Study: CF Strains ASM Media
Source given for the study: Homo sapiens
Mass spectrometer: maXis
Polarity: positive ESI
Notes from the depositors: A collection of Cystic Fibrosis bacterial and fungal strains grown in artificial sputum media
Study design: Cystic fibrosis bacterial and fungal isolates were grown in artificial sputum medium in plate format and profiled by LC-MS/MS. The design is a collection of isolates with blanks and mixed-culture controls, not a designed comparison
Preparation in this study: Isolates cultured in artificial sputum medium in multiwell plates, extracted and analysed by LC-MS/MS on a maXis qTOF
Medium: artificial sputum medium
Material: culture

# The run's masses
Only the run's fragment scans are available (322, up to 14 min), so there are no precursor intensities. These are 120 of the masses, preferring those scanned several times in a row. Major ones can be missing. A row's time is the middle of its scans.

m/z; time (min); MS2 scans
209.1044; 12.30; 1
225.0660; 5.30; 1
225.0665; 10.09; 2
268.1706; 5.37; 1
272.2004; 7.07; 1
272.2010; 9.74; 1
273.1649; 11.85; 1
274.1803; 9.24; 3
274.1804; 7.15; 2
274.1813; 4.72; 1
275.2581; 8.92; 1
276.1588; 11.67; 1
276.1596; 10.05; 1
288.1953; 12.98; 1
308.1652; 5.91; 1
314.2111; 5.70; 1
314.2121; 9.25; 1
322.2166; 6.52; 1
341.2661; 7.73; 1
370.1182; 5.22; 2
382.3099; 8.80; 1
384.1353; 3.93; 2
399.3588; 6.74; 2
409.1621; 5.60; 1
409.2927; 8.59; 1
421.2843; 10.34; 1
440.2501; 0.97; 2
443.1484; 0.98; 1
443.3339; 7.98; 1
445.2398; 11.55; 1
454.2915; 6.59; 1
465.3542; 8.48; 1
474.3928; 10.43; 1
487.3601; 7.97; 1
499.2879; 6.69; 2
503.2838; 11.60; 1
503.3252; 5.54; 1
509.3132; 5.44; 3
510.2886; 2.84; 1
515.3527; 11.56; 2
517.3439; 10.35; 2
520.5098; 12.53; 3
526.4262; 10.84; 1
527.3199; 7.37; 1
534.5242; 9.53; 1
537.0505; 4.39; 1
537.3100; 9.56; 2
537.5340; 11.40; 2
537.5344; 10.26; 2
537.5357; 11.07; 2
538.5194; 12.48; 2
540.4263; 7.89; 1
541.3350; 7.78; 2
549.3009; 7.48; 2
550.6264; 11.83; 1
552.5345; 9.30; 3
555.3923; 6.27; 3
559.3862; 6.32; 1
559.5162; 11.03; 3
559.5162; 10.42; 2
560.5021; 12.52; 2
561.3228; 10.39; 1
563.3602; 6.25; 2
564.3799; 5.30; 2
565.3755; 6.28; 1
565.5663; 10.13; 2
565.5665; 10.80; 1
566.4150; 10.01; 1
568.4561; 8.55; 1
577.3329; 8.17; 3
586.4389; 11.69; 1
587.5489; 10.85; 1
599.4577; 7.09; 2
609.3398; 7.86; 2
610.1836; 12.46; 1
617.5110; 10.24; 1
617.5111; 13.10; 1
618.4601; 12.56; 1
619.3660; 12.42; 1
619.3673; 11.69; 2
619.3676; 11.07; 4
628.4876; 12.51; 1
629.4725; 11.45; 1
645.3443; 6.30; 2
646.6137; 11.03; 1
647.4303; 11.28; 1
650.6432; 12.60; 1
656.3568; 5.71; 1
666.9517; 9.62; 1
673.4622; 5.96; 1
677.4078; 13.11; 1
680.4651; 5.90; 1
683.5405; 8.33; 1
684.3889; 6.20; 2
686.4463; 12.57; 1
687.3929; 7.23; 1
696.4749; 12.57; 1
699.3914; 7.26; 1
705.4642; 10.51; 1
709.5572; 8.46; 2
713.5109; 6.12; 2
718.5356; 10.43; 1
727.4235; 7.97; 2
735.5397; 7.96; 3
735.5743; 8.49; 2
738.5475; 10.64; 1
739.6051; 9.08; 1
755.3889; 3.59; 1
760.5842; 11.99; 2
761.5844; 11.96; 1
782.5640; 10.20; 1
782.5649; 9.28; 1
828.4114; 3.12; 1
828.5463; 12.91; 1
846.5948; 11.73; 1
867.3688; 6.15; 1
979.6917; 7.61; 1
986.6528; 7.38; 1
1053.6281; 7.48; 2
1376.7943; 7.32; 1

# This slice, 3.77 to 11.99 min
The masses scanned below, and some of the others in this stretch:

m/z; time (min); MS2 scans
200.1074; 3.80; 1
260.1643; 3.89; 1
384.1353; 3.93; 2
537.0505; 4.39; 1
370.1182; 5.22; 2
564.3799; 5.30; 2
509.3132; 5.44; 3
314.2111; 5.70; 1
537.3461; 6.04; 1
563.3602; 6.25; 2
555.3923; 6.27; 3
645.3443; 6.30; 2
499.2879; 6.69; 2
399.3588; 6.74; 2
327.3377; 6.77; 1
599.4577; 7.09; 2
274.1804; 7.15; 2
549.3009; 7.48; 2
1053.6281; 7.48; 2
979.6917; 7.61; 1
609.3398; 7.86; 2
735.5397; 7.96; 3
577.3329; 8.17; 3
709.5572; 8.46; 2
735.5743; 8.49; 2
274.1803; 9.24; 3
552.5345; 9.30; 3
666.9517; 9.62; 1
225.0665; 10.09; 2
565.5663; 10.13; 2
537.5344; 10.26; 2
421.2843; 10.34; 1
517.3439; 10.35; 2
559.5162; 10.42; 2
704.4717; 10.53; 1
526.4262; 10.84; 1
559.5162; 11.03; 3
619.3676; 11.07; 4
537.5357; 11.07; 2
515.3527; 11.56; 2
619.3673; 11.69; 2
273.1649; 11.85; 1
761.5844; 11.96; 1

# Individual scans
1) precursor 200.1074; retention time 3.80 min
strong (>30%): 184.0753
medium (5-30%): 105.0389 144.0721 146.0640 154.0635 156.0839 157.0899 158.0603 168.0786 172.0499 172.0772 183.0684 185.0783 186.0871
Precursor loses C2H4 to 172.0772, C3H6 to 158.0603. Formula candidates: C13H14NO+ 0.80. The first would be C13H13NO as [M+H]+. If C13H14NO+: fragments: 184.0753 C12H10NO+, 172.0772 C11H10NO+, 158.0603 C10H8NO+. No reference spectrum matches.

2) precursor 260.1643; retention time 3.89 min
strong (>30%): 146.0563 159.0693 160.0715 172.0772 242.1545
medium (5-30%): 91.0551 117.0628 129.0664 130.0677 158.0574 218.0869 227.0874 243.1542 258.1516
Ion C16H22NO2+, likely [M+H]+ of C16H21NO2; structure open. Some main peaks are unassigned, so the spectrum may be mixed.

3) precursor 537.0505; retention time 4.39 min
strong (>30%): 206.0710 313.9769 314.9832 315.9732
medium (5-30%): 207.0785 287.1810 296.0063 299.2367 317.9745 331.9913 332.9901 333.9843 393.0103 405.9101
Formula candidates: C14H23N2O16P2+ 0.08. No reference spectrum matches.

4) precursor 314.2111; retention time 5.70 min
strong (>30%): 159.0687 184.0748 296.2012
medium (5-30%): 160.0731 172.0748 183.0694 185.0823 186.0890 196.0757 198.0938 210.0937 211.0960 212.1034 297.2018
Precursor loses H2O to 296.2012. Formula candidates: C20H28NO2+ 0.94. The first would be C20H27NO2 as [M+H]+. If C20H28NO2+: peaks explained: 296.2012 C20H26NO+, 184.0748 C12H10NO+, 172.0748 C11H10NO+. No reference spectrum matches.

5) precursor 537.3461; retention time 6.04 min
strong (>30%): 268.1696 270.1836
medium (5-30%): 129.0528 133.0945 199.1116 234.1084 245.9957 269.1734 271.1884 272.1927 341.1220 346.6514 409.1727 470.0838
Tentative composition C34H46N2NaO2+. Another ion of the same compound would help confirm this.

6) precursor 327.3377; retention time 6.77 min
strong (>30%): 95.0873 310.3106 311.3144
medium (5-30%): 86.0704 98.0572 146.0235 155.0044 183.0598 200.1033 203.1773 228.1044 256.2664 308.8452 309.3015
Ion C20H43N2O+, likely [M+H]+ of C20H42N2O; structure open. Some main peaks are unassigned, so the spectrum may be mixed.

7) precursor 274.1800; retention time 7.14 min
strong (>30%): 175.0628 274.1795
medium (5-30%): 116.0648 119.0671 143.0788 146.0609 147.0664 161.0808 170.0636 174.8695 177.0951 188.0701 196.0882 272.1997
Ion C17H24NO2+, likely [M+H]+ of C17H23NO2; structure open.

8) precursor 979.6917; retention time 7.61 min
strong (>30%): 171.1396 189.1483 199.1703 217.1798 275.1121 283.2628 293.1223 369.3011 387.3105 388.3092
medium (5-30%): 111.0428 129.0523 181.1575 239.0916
No formula scored well. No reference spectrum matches.

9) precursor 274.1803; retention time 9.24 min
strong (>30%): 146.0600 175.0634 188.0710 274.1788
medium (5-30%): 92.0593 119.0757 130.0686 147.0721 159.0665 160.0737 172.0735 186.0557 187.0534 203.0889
Ion C17H24NO2+, likely [M+H]+ of C17H23NO2; structure open.
Annotated peaks:
- 146.0600: C9H8NO+ loss of C8H16O
- 188.0710: C11H10NO2+ loss of C6H14
- 274.1788: C17H24NO2+ precursor

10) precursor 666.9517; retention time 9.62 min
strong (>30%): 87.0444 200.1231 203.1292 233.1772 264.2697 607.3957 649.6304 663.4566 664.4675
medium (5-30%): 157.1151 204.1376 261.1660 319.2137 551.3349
Low-mass fragments fit 87.0444 C4H7O2+. No formula scored well. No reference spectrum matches.

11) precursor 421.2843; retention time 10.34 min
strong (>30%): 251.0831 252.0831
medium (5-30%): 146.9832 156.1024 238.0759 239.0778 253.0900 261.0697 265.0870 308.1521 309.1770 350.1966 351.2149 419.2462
Ion C27H37N2O2+, likely [M+H]+ of C27H36N2O2; structure open. Likely class: Anthracenes.
Annotated peaks:
- 156.1024: C8H14NO2+
- 251.0831: C15H11N2O2+ loss of C12H26
Structure candidates for C27H36N2O2 [M+H]+, most likely first:
- 1-(2-ethylhexylamino)-4-(pentylamino)anthracene-9,10-dione, CCCCCNc1ccc(NCC(CC)CCCC)c2c1C(=O)c1ccccc1C2=O (40%)
- CCCCC(CC)CNc1ccc(NCCC(C)C)c2c1C(=O)c1ccccc1C2=O (18%)
- none of these (42%)

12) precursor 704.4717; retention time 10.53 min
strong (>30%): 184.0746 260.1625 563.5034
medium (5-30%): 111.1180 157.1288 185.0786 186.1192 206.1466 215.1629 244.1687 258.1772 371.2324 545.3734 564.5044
Low-mass fragments fit 111.1180 C8H15+. No formula scored well. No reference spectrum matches.

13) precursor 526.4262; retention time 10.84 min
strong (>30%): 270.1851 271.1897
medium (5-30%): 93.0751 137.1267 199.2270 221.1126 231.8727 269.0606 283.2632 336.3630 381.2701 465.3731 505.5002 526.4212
Tentative composition C34H56NO3+.
Annotated peaks:
- 270.1851: C18H24NO+
- 283.2632: C18H35O2+
- 336.3630: C23H46N+ loss of C11H10O3
- 465.3731: C32H49O2+ loss of C2H7NO
- 526.4212: C34H56NO3+ precursor

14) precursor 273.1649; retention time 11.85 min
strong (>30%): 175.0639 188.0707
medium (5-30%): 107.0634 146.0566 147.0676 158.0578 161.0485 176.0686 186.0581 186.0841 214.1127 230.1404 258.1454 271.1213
No formula scored well. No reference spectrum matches.

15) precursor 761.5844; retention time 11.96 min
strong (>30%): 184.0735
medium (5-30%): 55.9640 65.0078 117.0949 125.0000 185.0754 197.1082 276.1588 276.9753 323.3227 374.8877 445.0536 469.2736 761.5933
Probably PC 34:1, C42H82NO8P, as [M+H]+. The selected precursor is its M+1 isotope peak.

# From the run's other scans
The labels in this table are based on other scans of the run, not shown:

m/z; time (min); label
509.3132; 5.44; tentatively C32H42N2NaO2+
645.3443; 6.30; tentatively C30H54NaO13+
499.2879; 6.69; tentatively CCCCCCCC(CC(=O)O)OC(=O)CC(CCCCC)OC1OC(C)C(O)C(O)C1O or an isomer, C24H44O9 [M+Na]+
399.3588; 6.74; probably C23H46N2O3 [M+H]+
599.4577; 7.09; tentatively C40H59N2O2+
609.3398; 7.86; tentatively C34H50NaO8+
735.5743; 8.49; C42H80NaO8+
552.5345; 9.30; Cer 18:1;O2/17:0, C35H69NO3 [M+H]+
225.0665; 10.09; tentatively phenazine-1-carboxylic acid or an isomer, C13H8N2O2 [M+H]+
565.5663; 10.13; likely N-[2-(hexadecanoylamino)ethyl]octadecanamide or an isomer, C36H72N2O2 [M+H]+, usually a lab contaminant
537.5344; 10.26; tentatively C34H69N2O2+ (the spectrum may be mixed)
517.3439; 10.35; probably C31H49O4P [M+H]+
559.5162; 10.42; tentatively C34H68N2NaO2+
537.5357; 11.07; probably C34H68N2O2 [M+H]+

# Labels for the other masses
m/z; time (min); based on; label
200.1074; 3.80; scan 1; no label
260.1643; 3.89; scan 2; probably C16H21NO2 [M+H]+ (the spectrum may be mixed)
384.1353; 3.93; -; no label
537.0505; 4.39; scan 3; no label
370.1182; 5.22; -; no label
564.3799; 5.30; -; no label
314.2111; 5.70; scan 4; no label
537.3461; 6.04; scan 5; tentatively C34H46N2NaO2+
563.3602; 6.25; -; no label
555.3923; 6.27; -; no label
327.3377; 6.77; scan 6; probably C20H42N2O [M+H]+ (the spectrum may be mixed)
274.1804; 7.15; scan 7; probably C17H23NO2 [M+H]+
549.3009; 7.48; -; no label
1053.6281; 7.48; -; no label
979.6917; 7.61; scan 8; no label
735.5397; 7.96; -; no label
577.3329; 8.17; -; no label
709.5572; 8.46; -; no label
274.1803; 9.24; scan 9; probably C17H23NO2 [M+H]+
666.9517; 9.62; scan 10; no label
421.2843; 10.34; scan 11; probably C27H36N2O2 [M+H]+
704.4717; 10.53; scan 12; no label
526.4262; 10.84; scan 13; tentatively C34H56NO3+
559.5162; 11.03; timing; probably [M+Na]+ of the molecule that gives 537.5357 (C34H68N2O2)
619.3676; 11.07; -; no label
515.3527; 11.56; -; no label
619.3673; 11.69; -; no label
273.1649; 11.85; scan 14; no label
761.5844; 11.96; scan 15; perhaps an isotope peak of C42H83NO8P+

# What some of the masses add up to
- At 11.07 min, 2 masses probably come from one molecule, C34H68N2O2: 537.5357 [M+H]+ and 559.5162 [M+Na]+.